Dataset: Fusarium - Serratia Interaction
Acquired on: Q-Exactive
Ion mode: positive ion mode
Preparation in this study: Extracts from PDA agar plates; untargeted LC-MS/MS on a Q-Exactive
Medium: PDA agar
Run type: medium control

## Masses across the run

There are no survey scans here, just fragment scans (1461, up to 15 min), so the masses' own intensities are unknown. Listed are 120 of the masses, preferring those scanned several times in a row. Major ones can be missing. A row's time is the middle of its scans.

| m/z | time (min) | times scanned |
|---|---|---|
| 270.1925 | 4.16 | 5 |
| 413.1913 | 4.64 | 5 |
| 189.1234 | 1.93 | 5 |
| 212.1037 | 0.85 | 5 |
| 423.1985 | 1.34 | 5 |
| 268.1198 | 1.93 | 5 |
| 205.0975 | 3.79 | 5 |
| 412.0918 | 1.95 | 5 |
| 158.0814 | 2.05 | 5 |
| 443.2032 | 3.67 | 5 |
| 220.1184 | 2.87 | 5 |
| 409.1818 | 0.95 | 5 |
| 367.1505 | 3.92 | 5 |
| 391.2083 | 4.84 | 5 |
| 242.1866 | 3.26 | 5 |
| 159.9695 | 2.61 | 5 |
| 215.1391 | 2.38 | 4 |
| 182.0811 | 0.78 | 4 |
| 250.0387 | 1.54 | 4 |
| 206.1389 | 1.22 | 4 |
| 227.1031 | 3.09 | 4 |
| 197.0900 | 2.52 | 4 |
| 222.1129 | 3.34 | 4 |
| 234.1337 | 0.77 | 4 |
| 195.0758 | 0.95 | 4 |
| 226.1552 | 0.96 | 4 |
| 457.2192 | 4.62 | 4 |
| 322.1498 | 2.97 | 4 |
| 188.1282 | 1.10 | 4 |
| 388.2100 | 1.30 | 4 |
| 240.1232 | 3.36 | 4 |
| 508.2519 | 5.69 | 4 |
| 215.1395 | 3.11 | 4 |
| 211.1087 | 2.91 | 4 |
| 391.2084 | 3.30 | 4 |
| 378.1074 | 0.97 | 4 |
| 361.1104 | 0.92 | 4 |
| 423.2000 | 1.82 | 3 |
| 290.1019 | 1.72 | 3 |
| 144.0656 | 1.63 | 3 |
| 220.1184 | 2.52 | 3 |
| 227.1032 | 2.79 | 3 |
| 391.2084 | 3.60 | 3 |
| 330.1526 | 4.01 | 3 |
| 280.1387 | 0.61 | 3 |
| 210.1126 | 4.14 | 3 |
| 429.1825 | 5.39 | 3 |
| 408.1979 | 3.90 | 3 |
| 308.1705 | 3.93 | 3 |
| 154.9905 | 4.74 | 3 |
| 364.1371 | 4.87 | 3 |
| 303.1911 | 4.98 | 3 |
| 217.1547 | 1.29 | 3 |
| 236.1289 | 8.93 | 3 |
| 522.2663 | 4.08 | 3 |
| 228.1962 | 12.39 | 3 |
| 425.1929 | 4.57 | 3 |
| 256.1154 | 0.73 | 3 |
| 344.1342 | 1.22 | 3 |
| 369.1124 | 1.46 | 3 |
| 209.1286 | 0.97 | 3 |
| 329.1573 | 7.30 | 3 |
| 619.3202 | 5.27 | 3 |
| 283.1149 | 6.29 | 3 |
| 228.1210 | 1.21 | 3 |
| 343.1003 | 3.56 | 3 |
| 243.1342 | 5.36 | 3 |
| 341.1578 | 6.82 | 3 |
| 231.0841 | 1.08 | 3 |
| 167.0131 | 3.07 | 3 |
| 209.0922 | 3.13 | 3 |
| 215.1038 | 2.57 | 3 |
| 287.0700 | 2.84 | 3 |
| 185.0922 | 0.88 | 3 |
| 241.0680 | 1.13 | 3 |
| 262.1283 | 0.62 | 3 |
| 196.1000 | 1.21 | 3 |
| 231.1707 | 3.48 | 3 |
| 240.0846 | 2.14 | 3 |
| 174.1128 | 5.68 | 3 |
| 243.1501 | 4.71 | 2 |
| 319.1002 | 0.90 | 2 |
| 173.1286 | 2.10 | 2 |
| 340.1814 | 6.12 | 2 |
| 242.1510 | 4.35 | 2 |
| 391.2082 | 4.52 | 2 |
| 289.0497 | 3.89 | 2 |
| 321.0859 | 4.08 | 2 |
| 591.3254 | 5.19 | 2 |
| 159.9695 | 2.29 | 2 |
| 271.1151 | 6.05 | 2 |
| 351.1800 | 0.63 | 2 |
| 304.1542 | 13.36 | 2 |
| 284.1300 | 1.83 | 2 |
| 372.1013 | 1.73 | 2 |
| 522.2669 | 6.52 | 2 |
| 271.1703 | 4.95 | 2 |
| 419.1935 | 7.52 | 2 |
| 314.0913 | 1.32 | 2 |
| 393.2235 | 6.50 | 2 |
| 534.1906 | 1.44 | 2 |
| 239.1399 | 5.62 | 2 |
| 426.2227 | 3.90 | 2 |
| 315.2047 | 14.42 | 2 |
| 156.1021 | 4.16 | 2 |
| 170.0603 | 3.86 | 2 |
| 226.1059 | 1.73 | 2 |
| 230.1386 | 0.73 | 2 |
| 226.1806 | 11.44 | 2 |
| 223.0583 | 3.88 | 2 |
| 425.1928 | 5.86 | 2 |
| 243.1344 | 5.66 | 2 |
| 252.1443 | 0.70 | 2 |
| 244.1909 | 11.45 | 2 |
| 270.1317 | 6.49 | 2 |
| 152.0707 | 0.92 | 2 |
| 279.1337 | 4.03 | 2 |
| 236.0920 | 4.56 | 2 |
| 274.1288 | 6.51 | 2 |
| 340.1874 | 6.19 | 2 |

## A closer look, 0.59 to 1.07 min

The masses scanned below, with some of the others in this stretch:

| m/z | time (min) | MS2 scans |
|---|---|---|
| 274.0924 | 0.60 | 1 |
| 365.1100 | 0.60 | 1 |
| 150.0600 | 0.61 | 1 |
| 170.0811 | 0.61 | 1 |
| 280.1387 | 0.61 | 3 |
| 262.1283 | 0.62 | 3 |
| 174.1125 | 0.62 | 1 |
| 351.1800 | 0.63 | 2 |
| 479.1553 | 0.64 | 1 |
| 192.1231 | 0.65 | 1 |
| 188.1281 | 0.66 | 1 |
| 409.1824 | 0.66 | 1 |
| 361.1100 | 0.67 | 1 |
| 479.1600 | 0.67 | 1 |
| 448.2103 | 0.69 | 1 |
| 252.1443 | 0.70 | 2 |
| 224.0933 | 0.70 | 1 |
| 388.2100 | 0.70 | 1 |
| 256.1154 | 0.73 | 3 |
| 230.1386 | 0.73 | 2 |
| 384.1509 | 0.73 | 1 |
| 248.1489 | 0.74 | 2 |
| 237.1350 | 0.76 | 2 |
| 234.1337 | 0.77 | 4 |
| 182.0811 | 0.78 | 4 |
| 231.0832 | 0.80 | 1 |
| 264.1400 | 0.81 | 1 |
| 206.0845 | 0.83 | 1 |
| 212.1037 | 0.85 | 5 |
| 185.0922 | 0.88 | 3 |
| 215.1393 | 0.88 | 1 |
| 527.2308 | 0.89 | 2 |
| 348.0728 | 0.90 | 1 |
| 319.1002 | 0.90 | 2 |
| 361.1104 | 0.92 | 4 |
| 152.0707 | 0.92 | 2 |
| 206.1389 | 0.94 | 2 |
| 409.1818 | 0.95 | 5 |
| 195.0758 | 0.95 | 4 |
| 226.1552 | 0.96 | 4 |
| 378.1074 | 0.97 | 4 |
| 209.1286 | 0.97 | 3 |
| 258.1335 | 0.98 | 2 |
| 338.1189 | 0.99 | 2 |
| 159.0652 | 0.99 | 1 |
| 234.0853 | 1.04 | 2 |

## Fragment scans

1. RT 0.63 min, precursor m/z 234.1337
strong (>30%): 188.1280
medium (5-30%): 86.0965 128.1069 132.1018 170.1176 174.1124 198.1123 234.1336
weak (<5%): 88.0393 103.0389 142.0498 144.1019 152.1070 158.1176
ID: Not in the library, but it fragments like a known compound (CC(C)CC(NCC(O)C(O)CO)C(=O)O) offset by -2.0157 = -H2. (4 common, 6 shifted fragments) So [M+H]+ of C10H19NO5. Treat the relationship as a lead only.
Peak assignments: m/z 234.1336 C10H20NO5+ (precursor) | m/z 198.1123 C10H16NO3+ loss of 2 H2O | m/z 188.1280 C9H18NO3+ loss of CH2O2 | m/z 170.1176 C9H16NO2+ loss of CH2O2 + H2O | m/z 152.1070 C9H14NO+ | m/z 144.1019 C7H14NO2+ loss of C3H6O3 | m/z 132.1018 C6H14NO2+ loss of C4H6O3 | m/z 88.0393 C3H6NO2+ loss of C7H14O3 | m/z 86.0965 C5H12N+ loss of C5H8O5

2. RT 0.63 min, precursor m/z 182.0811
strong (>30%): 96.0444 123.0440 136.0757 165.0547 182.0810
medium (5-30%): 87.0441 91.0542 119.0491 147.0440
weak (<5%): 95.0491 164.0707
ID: C9H11NO3, seen as [M+H]+. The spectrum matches Tyrosine, OC(=O)C(N)Cc1ccc(O)cc1 (MSI level 2). No standard was run, so an isomer is possible. Belongs to Organic acids and derivatives / Carboxylic acids and derivatives.
Peak assignments: m/z 182.0810 C9H12NO3+ (precursor) | m/z 165.0547 C9H9O3+ loss of NH3 | m/z 147.0440 C9H7O2+ loss of H2O + NH3 | m/z 136.0757 C8H10NO+ loss of CH2O2 | m/z 123.0440 C7H7O2+ loss of C2H5NO | m/z 119.0491 C8H7O+ loss of CH5NO2 | m/z 95.0491 C6H7O+ loss of C3H5NO2 | m/z 91.0542 C7H7+ loss of C2H5NO3

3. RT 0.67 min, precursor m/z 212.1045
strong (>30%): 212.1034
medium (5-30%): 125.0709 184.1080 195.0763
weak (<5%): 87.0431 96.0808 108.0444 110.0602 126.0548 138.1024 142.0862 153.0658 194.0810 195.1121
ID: Composition C9H14N3O3+; not identified further. Class: Carboxylic acids and derivatives.
Peak assignments: m/z 212.1034 C9H14N3O3+ (precursor) | m/z 195.0763 C9H11N2O3+ loss of NH3 | m/z 184.1080 C8H14N3O2+ loss of CO | m/z 153.0658 C7H9N2O2+ loss of C2H5NO | m/z 142.0862 C7H12NO2+ loss of C2H2N2O | m/z 126.0548 C6H8NO2+ loss of C3H6N2O | m/z 125.0709 C6H9N2O+ loss of C3H5NO2 | m/z 110.0602 C6H8NO+ loss of C3H6N2O2 | m/z 108.0444 C6H6NO+ loss of C3H8N2O2 | m/z 96.0808 C6H10N+ loss of C3H4N2O3

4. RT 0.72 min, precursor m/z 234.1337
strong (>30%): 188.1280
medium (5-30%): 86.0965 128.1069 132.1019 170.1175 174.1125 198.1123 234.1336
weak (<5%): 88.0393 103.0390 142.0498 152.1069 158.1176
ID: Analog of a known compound (CC(C)CC(NCC(O)C(O)CO)C(=O)O); mass difference -2.0157, -H2. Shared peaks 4, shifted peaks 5. Likely C10H19NO5, observed as [M+H]+. Treat the relationship as a lead only.
Peak assignments: m/z 234.1336 C10H20NO5+ (precursor) | m/z 198.1123 C10H16NO3+ loss of 2 H2O | m/z 188.1280 C9H18NO3+ loss of CH2O2 | m/z 170.1175 C9H16NO2+ loss of CH2O2 + H2O | m/z 152.1069 C9H14NO+ | m/z 132.1019 C6H14NO2+ loss of C4H6O3 | m/z 88.0393 C3H6NO2+ loss of C7H14O3 | m/z 86.0965 C5H12N+ loss of C5H8O5

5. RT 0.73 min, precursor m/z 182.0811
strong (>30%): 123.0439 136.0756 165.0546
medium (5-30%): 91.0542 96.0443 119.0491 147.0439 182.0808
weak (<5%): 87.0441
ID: Putatively Tyrosine (C9H11NO3, [M+H]+): NC(Cc1ccc(O)cc1)C(=O)O Regioisomers cannot be ruled out by MS2. Compound class: Carboxylic acids and derivatives.
Peak assignments: m/z 182.0808 C9H12NO3+ (precursor) | m/z 165.0546 C9H9O3+ loss of NH3 | m/z 147.0439 C9H7O2+ loss of H2O + NH3 | m/z 136.0756 C8H10NO+ loss of CH2O2 | m/z 123.0439 C7H7O2+ loss of C2H5NO | m/z 119.0491 C8H7O+ loss of CH5NO2 | m/z 91.0542 C7H7+ loss of C2H5NO3

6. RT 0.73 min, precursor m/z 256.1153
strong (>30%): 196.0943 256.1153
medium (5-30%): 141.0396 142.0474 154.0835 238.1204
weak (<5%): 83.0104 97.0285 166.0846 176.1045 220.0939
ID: Comes out with scan 1, and together they fit one molecule, C10H19NO5, as [M+H]+ there and [M+Na]+ here. Tentatively CC(C)CC(NC(C(=O)O)C(C)O)C(=O)O or a related isomer (C10H19NO5, [M+Na]+). Class: Carboxylic acids and derivatives.
Peak assignments: m/z 256.1153 C10H19NNaO5+ (precursor) | m/z 196.0943 C8H15NNaO3+ loss of C2H4O2 | m/z 176.1045 C9H15NNaO+ loss of CH4O4 | m/z 166.0846 C7H13NNaO2+ loss of C3H6O3 | m/z 154.0835 C6H13NNaO2+ loss of C4H6O3 | m/z 142.0474 C4H9NNaO3+ loss of C6H10O2 | m/z 83.0104 C2H4NaO2+ loss of C8H15NO3

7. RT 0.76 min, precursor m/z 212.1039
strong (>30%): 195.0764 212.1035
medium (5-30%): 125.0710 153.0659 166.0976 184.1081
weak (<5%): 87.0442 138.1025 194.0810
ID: Likely formula C9H13N3O3 ([M+H]+, ion C9H14N3O3+). Class: Carboxylic acids and derivatives.
Peak assignments: m/z 212.1035 C9H14N3O3+ (precursor) | m/z 195.0764 C9H11N2O3+ loss of NH3 | m/z 184.1081 C8H14N3O2+ loss of CO | m/z 166.0976 C8H12N3O+ loss of CH2O2 | m/z 153.0659 C7H9N2O2+ loss of C2H5NO | m/z 125.0710 C6H9N2O+ loss of C3H5NO2 | m/z 87.0442 C4H7O2+ loss of C5H7N3O

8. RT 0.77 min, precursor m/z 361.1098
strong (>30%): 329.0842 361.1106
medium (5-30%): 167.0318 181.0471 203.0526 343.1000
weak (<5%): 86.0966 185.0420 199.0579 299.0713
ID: Likely formula C13H22O10 ([M+Na]+, ion C13H22NaO10+).
Peak assignments: m/z 361.1106 C13H22NaO10+ (precursor) | m/z 343.1000 C13H20NaO9+ loss of H2O | m/z 329.0842 C12H18NaO9+ loss of CH4O | m/z 203.0526 C6H12NaO6+ loss of C7H10O4 | m/z 199.0579 C7H12NaO5+ loss of C6H10O5 | m/z 185.0420 C6H10NaO5+ loss of C7H12O5 | m/z 181.0471 C7H10NaO4+ loss of C6H12O6 | m/z 167.0318 C6H8NaO4+ loss of C7H14O6

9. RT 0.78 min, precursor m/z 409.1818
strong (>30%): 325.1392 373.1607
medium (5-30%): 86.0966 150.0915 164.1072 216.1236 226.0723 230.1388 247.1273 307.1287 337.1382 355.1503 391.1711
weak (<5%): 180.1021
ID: Likely formula C16H28N2O10 ([M+H]+, ion C16H29N2O10+). Class: Carboxylic acids and derivatives.
Ranked candidates for C16H28N2O10 [M+H]+: 0.24 N-(1-deoxyfructos-1-yl)-isoleucyl-aspartate, CCC(C)C(NCC1(O)OCC(O)C(O)C1O)C(=O)NC(CC(=O)O)C(=O)O | 0.04 CC(C)CC(NCC(=O)C(O)C(O)C(O)CO)C(=O)NC(CC(=O)O)C(=O)O (in silico) | 0.72 something else
Peak assignments: m/z 391.1711 C16H27N2O9+ loss of H2O | m/z 373.1607 C16H25N2O8+ loss of 2 H2O | m/z 355.1503 C16H23N2O7+ loss of 3 H2O | m/z 337.1382 C16H21N2O6+ | m/z 325.1392 C15H21N2O6+ | m/z 307.1287 C15H19N2O5+ | m/z 247.1273 C10H19N2O5+ loss of C6H10O5 | m/z 230.1388 C11H20NO4+ loss of C5H9NO6 | m/z 216.1236 C10H18NO4+ loss of C6H11NO6 | m/z 180.1021 C10H14NO2+ | m/z 164.1072 C10H14NO+ | m/z 150.0915 C9H12NO+ | m/z 86.0966 C5H12N+

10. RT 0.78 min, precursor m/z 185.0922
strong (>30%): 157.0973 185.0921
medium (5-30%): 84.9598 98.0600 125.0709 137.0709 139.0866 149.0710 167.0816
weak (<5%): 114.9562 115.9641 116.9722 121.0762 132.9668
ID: Composition C8H13N2O3+; not identified further.
Peak assignments: m/z 185.0921 C8H13N2O3+ (precursor) | m/z 167.0816 C8H11N2O2+ loss of H2O | m/z 157.0973 C7H13N2O2+ loss of CO | m/z 149.0710 C8H9N2O+ loss of 2 H2O | m/z 139.0866 C7H11N2O+ loss of CH2O2 | m/z 137.0709 C7H9N2O+ loss of CH4O2 | m/z 125.0709 C6H9N2O+ loss of C2H4O2 | m/z 121.0762 C7H9N2+ loss of CH2O2 + H2O | m/z 98.0600 C5H8NO+ loss of C3H5NO2

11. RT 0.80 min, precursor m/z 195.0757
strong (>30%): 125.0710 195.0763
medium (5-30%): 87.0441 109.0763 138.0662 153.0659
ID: Composition C9H11N2O3+; not identified further.
Peak assignments: m/z 195.0763 C9H11N2O3+ (precursor) | m/z 153.0659 C7H9N2O2+ loss of C2H2O | m/z 125.0710 C6H9N2O+ loss of C3H2O2 | m/z 109.0763 C6H9N2+ loss of C3H2O3 | m/z 87.0441 C4H7O2+ loss of C5H4N2O

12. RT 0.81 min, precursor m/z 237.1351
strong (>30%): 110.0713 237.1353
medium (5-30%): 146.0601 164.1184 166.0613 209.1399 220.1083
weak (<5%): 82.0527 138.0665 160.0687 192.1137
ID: Composition C11H17N4O2+; not identified further. Class: Carboxylic acids and derivatives.
Peak assignments: m/z 237.1353 C11H17N4O2+ (precursor) | m/z 220.1083 C11H14N3O2+ loss of NH3 | m/z 209.1399 C10H17N4O+ loss of CO | m/z 166.0613 C7H8N3O2+ loss of C4H9N | m/z 164.1184 C9H14N3+ loss of C2H3NO2 | m/z 146.0601 C9H8NO+ loss of C2H9N3O | m/z 138.0665 C6H8N3O+ loss of C5H9NO | m/z 110.0713 C5H8N3+ loss of C6H9NO2

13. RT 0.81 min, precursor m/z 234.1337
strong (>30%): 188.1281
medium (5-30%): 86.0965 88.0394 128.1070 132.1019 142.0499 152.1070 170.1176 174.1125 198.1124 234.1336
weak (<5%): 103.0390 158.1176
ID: Elutes with scan 6, and together they fit one molecule, C10H19NO5, as [M+Na]+ there and [M+H]+ here. That would make the ion C10H20NO5+.
Peak assignments: m/z 234.1336 C10H20NO5+ (precursor) | m/z 198.1124 C10H16NO3+ loss of 2 H2O | m/z 188.1281 C9H18NO3+ loss of CH2O2 | m/z 170.1176 C9H16NO2+ loss of CH2O2 + H2O | m/z 152.1070 C9H14NO+ | m/z 132.1019 C6H14NO2+ loss of C4H6O3 | m/z 88.0394 C3H6NO2+ loss of C7H14O3 | m/z 86.0965 C5H12N+ loss of C5H8O5

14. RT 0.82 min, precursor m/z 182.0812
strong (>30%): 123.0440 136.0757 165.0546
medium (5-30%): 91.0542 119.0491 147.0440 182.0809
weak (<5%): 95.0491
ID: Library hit: Tyrosine; C9H11NO3; [M+H]+; NC(Cc1ccc(O)cc1)C(=O)O. Compound class: Organic acids and derivatives > Carboxylic acids and derivatives.
Peak assignments: m/z 182.0809 C9H12NO3+ (precursor) | m/z 165.0546 C9H9O3+ loss of NH3 | m/z 147.0440 C9H7O2+ loss of H2O + NH3 | m/z 136.0757 C8H10NO+ loss of CH2O2 | m/z 123.0440 C7H7O2+ loss of C2H5NO | m/z 119.0491 C8H7O+ loss of CH5NO2 | m/z 95.0491 C6H7O+ loss of C3H5NO2 | m/z 91.0542 C7H7+ loss of C2H5NO3

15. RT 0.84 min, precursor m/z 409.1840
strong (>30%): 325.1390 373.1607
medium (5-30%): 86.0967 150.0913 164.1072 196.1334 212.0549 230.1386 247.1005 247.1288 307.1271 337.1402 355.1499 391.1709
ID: Likely formula C16H28N2O10 ([M+H]+, ion C16H29N2O10+). Class: Carboxylic acids and derivatives.
Ranked candidates for C16H28N2O10 [M+H]+: 0.24 N-(1-deoxyfructos-1-yl)-isoleucyl-aspartate, CCC(C)C(NCC1(O)OCC(O)C(O)C1O)C(=O)NC(CC(=O)O)C(=O)O | 0.04 CC(C)CC(NCC(=O)C(O)C(O)C(O)CO)C(=O)NC(CC(=O)O)C(=O)O (in silico) | 0.72 something else
Peak assignments: m/z 391.1709 C16H27N2O9+ loss of H2O | m/z 373.1607 C16H25N2O8+ loss of 2 H2O | m/z 355.1499 C16H23N2O7+ loss of 3 H2O | m/z 337.1402 C16H21N2O6+ | m/z 325.1390 C15H21N2O6+ | m/z 307.1271 C15H19N2O5+ | m/z 247.1288 C10H19N2O5+ loss of C6H10O5 | m/z 230.1386 C11H20NO4+ loss of C5H9NO6 | m/z 212.0549 C9H10NO5+ | m/z 196.1334 C11H18NO2+ | m/z 164.1072 C10H14NO+ | m/z 150.0913 C9H12NO+ | m/z 86.0967 C5H12N+

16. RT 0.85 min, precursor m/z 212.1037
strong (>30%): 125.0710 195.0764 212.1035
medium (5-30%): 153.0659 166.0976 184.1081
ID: Likely formula C9H13N3O3 ([M+H]+, ion C9H14N3O3+). Class: Carboxylic acids and derivatives.
Peak assignments: m/z 212.1035 C9H14N3O3+ (precursor) | m/z 195.0764 C9H11N2O3+ loss of NH3 | m/z 184.1081 C8H14N3O2+ loss of CO | m/z 166.0976 C8H12N3O+ loss of CH2O2 | m/z 153.0659 C7H9N2O2+ loss of C2H5NO | m/z 125.0710 C6H9N2O+ loss of C3H5NO2

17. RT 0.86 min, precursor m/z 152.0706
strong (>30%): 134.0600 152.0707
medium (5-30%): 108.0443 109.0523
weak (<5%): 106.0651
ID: Likely formula C8H9NO2 ([M+H]+, ion C8H10NO2+).
Peak assignments: m/z 152.0707 C8H10NO2+ (precursor) | m/z 134.0600 C8H8NO+ loss of H2O | m/z 108.0443 C6H6NO+ loss of C2H4O | m/z 106.0651 C7H8N+ loss of CH2O2

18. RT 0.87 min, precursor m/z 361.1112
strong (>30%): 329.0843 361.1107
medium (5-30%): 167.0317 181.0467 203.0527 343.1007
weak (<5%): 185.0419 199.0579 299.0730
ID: Likely formula C13H22O10 ([M+Na]+, ion C13H22NaO10+).
Peak assignments: m/z 361.1107 C13H22NaO10+ (precursor) | m/z 343.1007 C13H20NaO9+ loss of H2O | m/z 329.0843 C12H18NaO9+ loss of CH4O | m/z 299.0730 C11H16NaO8+ loss of C2H6O2 | m/z 203.0527 C6H12NaO6+ loss of C7H10O4 | m/z 199.0579 C7H12NaO5+ loss of C6H10O5 | m/z 185.0419 C6H10NaO5+ loss of C7H12O5 | m/z 181.0467 C7H10NaO4+ loss of C6H12O6 | m/z 167.0317 C6H8NaO4+ loss of C7H14O6

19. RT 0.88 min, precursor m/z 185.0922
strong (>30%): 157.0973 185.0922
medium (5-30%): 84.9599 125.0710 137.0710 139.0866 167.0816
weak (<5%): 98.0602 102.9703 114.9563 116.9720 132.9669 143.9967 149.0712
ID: Composition C8H13N2O3+; not identified further.
Peak assignments: m/z 185.0922 C8H13N2O3+ (precursor) | m/z 167.0816 C8H11N2O2+ loss of H2O | m/z 157.0973 C7H13N2O2+ loss of CO | m/z 149.0712 C8H9N2O+ loss of 2 H2O | m/z 139.0866 C7H11N2O+ loss of CH2O2 | m/z 137.0710 C7H9N2O+ loss of CH4O2 | m/z 125.0710 C6H9N2O+ loss of C2H4O2 | m/z 98.0602 C5H8NO+ loss of C3H5NO2

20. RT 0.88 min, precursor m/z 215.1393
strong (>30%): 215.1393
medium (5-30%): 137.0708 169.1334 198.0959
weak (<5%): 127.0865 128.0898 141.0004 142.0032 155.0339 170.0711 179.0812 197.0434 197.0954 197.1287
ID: Likely formula C10H18N2O3 ([M+H]+, ion C10H19N2O3+).
Ranked candidates for C10H18N2O3 [M+H]+: 0.22 Dethiobiotin, CC1NC(=O)NC1CCCCCC(=O)O | 0.12 H-Pro-Val-OH, CC(C)C(NC(=O)C1CCCN1)C(=O)O | 0.66 something else
Peak assignments: m/z 215.1393 C10H19N2O3+ (precursor) | m/z 197.1287 C10H17N2O2+ loss of H2O | m/z 169.1334 C9H17N2O+ loss of CH2O2 | m/z 137.0708 C7H9N2O+ | m/z 127.0865 C6H11N2O+ loss of C4H8O2

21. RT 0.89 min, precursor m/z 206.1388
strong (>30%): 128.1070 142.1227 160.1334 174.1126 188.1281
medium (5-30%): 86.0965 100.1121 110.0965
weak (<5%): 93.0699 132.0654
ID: Likely formula C9H19NO4 ([M+H]+, ion C9H20NO4+). Class: Carboxylic acids and derivatives.
Ranked candidates for C9H19NO4 [M+H]+: 0.24 CC(C)CC(NC(C)C(O)O)C(=O)O | 0.76 something else
Peak assignments: m/z 188.1281 C9H18NO3+ loss of H2O | m/z 174.1126 C8H16NO3+ loss of CH4O | m/z 160.1334 C8H18NO2+ loss of CH2O2 | m/z 142.1227 C8H16NO+ loss of CH2O2 + H2O | m/z 128.1070 C7H14NO+ loss of C2H6O3 | m/z 110.0965 C7H12N+ | m/z 100.1121 C6H14N+ loss of C3H6O4 | m/z 86.0965 C5H12N+ loss of C4H8O4

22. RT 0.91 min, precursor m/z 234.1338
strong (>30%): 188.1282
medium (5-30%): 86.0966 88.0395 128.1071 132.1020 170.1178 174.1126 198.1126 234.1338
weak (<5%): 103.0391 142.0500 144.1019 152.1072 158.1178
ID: Elutes with scan 6, and the two masses fit one molecule, C10H19NO5, as [M+Na]+ there and [M+H]+ here. So this ion is probably C10H20NO5+.
Peak assignments: m/z 234.1338 C10H20NO5+ (precursor) | m/z 198.1126 C10H16NO3+ loss of 2 H2O | m/z 188.1282 C9H18NO3+ loss of CH2O2 | m/z 170.1178 C9H16NO2+ loss of CH2O2 + H2O | m/z 152.1072 C9H14NO+ | m/z 144.1019 C7H14NO2+ loss of C3H6O3 | m/z 132.1020 C6H14NO2+ loss of C4H6O3 | m/z 88.0395 C3H6NO2+ loss of C7H14O3 | m/z 86.0966 C5H12N+ loss of C5H8O5

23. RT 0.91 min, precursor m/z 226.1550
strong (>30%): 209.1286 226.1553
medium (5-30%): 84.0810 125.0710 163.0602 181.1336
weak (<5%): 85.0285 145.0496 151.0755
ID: Likely formula C11H19N3O2 ([M+H]+, ion C11H20N3O2+). Class: Carboxylic acids and derivatives.
Ranked candidates for C11H19N3O2 [M+H]+: 0.40 NCCCCC1NC(=O)C2CCCN2C1=O | 0.60 something else
Peak assignments: m/z 226.1553 C11H20N3O2+ (precursor) | m/z 209.1286 C11H17N2O2+ loss of NH3 | m/z 181.1336 C10H17N2O+ loss of CH3NO | m/z 125.0710 C6H9N2O+ loss of C5H11NO | m/z 85.0285 C4H5O2+ loss of C7H15N3 | m/z 84.0810 C5H10N+ loss of C6H10N2O2

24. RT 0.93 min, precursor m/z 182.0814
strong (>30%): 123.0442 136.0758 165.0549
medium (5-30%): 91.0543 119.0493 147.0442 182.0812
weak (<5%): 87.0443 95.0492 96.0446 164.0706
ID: Putatively Tyrosine (C9H11NO3, [M+H]+): NC(Cc1ccc(O)cc1)C(=O)O. Class: Carboxylic acids and derivatives.
Peak assignments: m/z 182.0812 C9H12NO3+ (precursor) | m/z 165.0549 C9H9O3+ loss of NH3 | m/z 147.0442 C9H7O2+ loss of H2O + NH3 | m/z 136.0758 C8H10NO+ loss of CH2O2 | m/z 123.0442 C7H7O2+ loss of C2H5NO | m/z 119.0493 C8H7O+ loss of CH5NO2 | m/z 95.0492 C6H7O+ loss of C3H5NO2 | m/z 91.0543 C7H7+ loss of C2H5NO3

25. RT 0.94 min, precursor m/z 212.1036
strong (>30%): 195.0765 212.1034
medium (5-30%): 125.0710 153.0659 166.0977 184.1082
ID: Likely formula C9H13N3O3 ([M+H]+, ion C9H14N3O3+). Class: Carboxylic acids and derivatives.
Peak assignments: m/z 212.1034 C9H14N3O3+ (precursor) | m/z 195.0765 C9H11N2O3+ loss of NH3 | m/z 184.1082 C8H14N3O2+ loss of CO | m/z 166.0977 C8H12N3O+ loss of CH2O2 | m/z 153.0659 C7H9N2O2+ loss of C2H5NO | m/z 125.0710 C6H9N2O+ loss of C3H5NO2

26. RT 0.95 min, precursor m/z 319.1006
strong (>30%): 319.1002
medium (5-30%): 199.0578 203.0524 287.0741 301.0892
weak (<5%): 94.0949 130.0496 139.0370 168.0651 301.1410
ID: Likely formula C11H20O9 ([M+Na]+, ion C11H20NaO9+).
Peak assignments: m/z 319.1002 C11H20NaO9+ (precursor) | m/z 301.0892 C11H18NaO8+ loss of H2O | m/z 287.0741 C10H16NaO8+ loss of CH4O | m/z 203.0524 C6H12NaO6+ loss of C5H8O3 | m/z 199.0578 C7H12NaO5+ loss of C4H8O4 | m/z 139.0370 C5H8NaO3+ loss of C6H12O6

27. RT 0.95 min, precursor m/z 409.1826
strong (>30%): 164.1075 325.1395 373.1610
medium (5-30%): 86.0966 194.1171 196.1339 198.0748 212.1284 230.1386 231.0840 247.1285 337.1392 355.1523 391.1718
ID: Likely formula C16H28N2O10 ([M+H]+, ion C16H29N2O10+). Class: Carboxylic acids and derivatives.
Ranked candidates for C16H28N2O10 [M+H]+: 0.24 N-(1-deoxyfructos-1-yl)-isoleucyl-aspartate, CCC(C)C(NCC1(O)OCC(O)C(O)C1O)C(=O)NC(CC(=O)O)C(=O)O | 0.04 CC(C)CC(NCC(=O)C(O)C(O)C(O)CO)C(=O)NC(CC(=O)O)C(=O)O (in silico) | 0.72 something else
Peak assignments: m/z 391.1718 C16H27N2O9+ loss of H2O | m/z 373.1610 C16H25N2O8+ loss of 2 H2O | m/z 355.1523 C16H23N2O7+ loss of 3 H2O | m/z 337.1392 C16H21N2O6+ | m/z 325.1395 C15H21N2O6+ | m/z 247.1285 C10H19N2O5+ loss of C6H10O5 | m/z 231.0840 C5H15N2O8+ loss of C11H14O2 | m/z 230.1386 C11H20NO4+ loss of C5H9NO6 | m/z 212.1284 C11H18NO3+ loss of C5H11NO7 | m/z 198.0748 C9H12NO4+ | m/z 196.1339 C11H18NO2+ | m/z 194.1171 C11H16NO2+ | m/z 164.1075 C10H14NO+ | m/z 86.0966 C5H12N+

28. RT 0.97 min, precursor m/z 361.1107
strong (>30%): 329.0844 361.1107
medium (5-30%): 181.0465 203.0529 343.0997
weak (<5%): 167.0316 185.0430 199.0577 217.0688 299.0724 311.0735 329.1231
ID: Likely formula C13H22O10 ([M+Na]+, ion C13H22NaO10+).
Peak assignments: m/z 361.1107 C13H22NaO10+ (precursor) | m/z 343.0997 C13H20NaO9+ loss of H2O | m/z 329.0844 C12H18NaO9+ loss of CH4O | m/z 203.0529 C6H12NaO6+ loss of C7H10O4 | m/z 199.0577 C7H12NaO5+ loss of C6H10O5 | m/z 181.0465 C7H10NaO4+ loss of C6H12O6 | m/z 167.0316 C6H8NaO4+ loss of C7H14O6

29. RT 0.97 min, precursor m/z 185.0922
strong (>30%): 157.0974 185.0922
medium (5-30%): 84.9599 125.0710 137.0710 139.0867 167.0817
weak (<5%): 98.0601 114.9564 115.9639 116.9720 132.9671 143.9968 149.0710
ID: Composition C8H13N2O3+; not identified further.
Peak assignments: m/z 185.0922 C8H13N2O3+ (precursor) | m/z 167.0817 C8H11N2O2+ loss of H2O | m/z 157.0974 C7H13N2O2+ loss of CO | m/z 149.0710 C8H9N2O+ loss of 2 H2O | m/z 139.0867 C7H11N2O+ loss of CH2O2 | m/z 137.0710 C7H9N2O+ loss of CH4O2 | m/z 125.0710 C6H9N2O+ loss of C2H4O2 | m/z 98.0601 C5H8NO+ loss of C3H5NO2

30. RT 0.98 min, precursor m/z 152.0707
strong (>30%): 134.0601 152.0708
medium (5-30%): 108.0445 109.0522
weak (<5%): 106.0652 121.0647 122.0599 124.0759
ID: Likely formula C8H9NO2 ([M+H]+, ion C8H10NO2+).
Peak assignments: m/z 152.0708 C8H10NO2+ (precursor) | m/z 134.0601 C8H8NO+ loss of H2O | m/z 122.0599 C7H8NO+ loss of CH2O | m/z 109.0522 C6H7NO+• | m/z 108.0445 C6H6NO+ loss of C2H4O | m/z 106.0652 C7H8N+ loss of CH2O2

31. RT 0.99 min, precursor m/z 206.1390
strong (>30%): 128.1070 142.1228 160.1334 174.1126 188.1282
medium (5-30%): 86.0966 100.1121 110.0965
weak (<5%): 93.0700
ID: Likely formula C9H19NO4 ([M+H]+, ion C9H20NO4+). Class: Carboxylic acids and derivatives.
Ranked candidates for C9H19NO4 [M+H]+: 0.24 CC(C)CC(NC(C)C(O)O)C(=O)O | 0.76 something else
Peak assignments: m/z 188.1282 C9H18NO3+ loss of H2O | m/z 174.1126 C8H16NO3+ loss of CH4O | m/z 160.1334 C8H18NO2+ loss of CH2O2 | m/z 142.1228 C8H16NO+ loss of CH2O2 + H2O | m/z 128.1070 C7H14NO+ loss of C2H6O3 | m/z 110.0965 C7H12N+ | m/z 100.1121 C6H14N+ loss of C3H6O4 | m/z 86.0966 C5H12N+ loss of C4H8O4

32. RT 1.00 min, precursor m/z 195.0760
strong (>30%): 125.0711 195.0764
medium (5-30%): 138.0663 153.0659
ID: Composition C9H11N2O3+; not identified further.
Peak assignments: m/z 195.0764 C9H11N2O3+ (precursor) | m/z 153.0659 C7H9N2O2+ loss of C2H2O | m/z 125.0711 C6H9N2O+ loss of C3H2O2

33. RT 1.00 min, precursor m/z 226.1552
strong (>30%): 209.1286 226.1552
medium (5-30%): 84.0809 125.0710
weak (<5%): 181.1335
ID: Likely formula C11H19N3O2 ([M+H]+, ion C11H20N3O2+). Class: Carboxylic acids and derivatives.
Ranked candidates for C11H19N3O2 [M+H]+: 0.40 NCCCCC1NC(=O)C2CCCN2C1=O | 0.60 something else
Peak assignments: m/z 226.1552 C11H20N3O2+ (precursor) | m/z 209.1286 C11H17N2O2+ loss of NH3 | m/z 181.1335 C10H17N2O+ loss of CH3NO | m/z 125.0710 C6H9N2O+ loss of C5H11NO | m/z 84.0809 C5H10N+ loss of C6H10N2O2

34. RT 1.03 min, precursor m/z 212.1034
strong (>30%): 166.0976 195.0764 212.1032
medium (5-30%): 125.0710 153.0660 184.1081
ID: Likely formula C9H13N3O3 ([M+H]+, ion C9H14N3O3+). Class: Carboxylic acids and derivatives.
Peak assignments: m/z 212.1032 C9H14N3O3+ (precursor) | m/z 195.0764 C9H11N2O3+ loss of NH3 | m/z 184.1081 C8H14N3O2+ loss of CO | m/z 166.0976 C8H12N3O+ loss of CH2O2 | m/z 153.0660 C7H9N2O2+ loss of C2H5NO | m/z 125.0710 C6H9N2O+ loss of C3H5NO2

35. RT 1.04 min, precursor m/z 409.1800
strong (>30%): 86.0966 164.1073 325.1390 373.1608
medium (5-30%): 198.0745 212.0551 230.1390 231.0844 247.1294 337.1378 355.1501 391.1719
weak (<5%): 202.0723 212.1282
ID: Likely formula C16H28N2O10 ([M+H]+, ion C16H29N2O10+). Class: Carboxylic acids and derivatives.
Ranked candidates for C16H28N2O10 [M+H]+: 0.24 N-(1-deoxyfructos-1-yl)-isoleucyl-aspartate, CCC(C)C(NCC1(O)OCC(O)C(O)C1O)C(=O)NC(CC(=O)O)C(=O)O | 0.04 CC(C)CC(NCC(=O)C(O)C(O)C(O)CO)C(=O)NC(CC(=O)O)C(=O)O (in silico) | 0.72 something else
Peak assignments: m/z 391.1719 C16H27N2O9+ loss of H2O | m/z 373.1608 C16H25N2O8+ loss of 2 H2O | m/z 355.1501 C16H23N2O7+ loss of 3 H2O | m/z 337.1378 C16H21N2O6+ | m/z 325.1390 C15H21N2O6+ | m/z 247.1294 C10H19N2O5+ loss of C6H10O5 | m/z 230.1390 C11H20NO4+ loss of C5H9NO6 | m/z 212.1282 C11H18NO3+ loss of C5H11NO7 | m/z 212.0551 C9H10NO5+ | m/z 202.0723 C8H12NO5+ | m/z 164.1073 C10H14NO+ | m/z 86.0966 C5H12N+

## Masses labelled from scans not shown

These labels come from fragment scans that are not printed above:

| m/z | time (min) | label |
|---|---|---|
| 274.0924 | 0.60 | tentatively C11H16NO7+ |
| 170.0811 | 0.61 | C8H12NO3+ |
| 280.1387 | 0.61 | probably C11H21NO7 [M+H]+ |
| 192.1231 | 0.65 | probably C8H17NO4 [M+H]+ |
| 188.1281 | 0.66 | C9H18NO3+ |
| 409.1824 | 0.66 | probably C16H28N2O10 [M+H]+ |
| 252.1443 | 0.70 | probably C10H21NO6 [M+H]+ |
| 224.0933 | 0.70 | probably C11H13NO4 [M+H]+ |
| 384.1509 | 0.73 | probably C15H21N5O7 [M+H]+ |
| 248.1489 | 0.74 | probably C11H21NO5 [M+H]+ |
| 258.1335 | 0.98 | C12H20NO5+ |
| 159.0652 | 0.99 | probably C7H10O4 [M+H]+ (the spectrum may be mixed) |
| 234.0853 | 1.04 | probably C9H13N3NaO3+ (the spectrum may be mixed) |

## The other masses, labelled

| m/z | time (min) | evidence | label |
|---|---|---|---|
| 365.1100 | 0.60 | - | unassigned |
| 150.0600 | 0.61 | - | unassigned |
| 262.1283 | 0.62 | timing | probably [M+H-H2O]+ of the molecule that gives 280.1387 (C11H21NO7) |
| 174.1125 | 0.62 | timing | probably [M+H-H2O]+ of the molecule that gives 192.1231 (C8H17NO4) |
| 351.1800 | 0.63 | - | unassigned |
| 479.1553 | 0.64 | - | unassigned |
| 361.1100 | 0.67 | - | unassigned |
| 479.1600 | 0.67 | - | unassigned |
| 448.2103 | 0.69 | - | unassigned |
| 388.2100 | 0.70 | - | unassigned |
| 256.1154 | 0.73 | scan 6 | tentatively CC(C)CC(NC(C(=O)O)C(C)O)C(=O)O or an isomer, C10H19NO5 [M+Na]+ |
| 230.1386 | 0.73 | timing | probably [M+H-H2O]+ of the molecule that gives 248.1489 (C11H21NO5) |
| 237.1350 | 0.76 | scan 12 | C11H17N4O2+ |
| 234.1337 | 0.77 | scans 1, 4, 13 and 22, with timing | probably [M+H]+ of the molecule that gives 256.1154 (tentatively CC(C)CC(NC(C(=O)O)C(C)O)C(=O)O or an isomer) |
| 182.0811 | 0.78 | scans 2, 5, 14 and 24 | putatively Tyrosine, C9H11NO3 [M+H]+ |
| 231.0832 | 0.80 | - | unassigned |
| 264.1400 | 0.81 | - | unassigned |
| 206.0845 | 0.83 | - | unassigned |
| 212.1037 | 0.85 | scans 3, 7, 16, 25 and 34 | probably C9H13N3O3 [M+H]+ |
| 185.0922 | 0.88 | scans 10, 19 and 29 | C8H13N2O3+ |
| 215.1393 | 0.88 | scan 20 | probably C10H18N2O3 [M+H]+ |
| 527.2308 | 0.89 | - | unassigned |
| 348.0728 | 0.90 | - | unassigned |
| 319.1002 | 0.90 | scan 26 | probably C11H20O9 [M+Na]+ |
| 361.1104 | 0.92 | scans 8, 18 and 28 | probably C13H22O10 [M+Na]+ |
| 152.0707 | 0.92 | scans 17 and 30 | probably C8H9NO2 [M+H]+ |
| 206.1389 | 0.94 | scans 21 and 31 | probably C9H19NO4 [M+H]+ |
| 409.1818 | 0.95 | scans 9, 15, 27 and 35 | probably C16H28N2O10 [M+H]+ |
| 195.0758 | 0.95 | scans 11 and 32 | C9H11N2O3+ |
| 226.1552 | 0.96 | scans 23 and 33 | probably C11H19N3O2 [M+H]+ |
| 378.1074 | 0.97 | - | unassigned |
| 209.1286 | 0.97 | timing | probably [M+H-NH3]+ of the molecule that gives 226.1552 (C11H19N3O2) |
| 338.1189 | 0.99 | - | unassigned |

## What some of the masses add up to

- At 0.61 min, 2 masses probably come from one molecule, C11H21NO7: 280.1387 [M+H]+ and 262.1283 [M+H-H2O]+.
- At 0.65 min, 2 masses probably come from one molecule, C8H17NO4: 192.1231 [M+H]+ and 174.1125 [M+H-H2O]+.
- At 0.73 min, 2 masses probably come from one molecule, tentatively CC(C)CC(NC(C(=O)O)C(C)O)C(=O)O or an isomer (C10H19NO5): 256.1154 [M+Na]+ and 234.1337 [M+H]+.
- At 0.74 min, 2 masses probably come from one molecule, C11H21NO5: 248.1489 [M+H]+ and 230.1386 [M+H-H2O]+.
- At 0.96 min, 2 masses probably come from one molecule, C11H19N3O2: 226.1552 [M+H]+ and 209.1286 [M+H-NH3]+.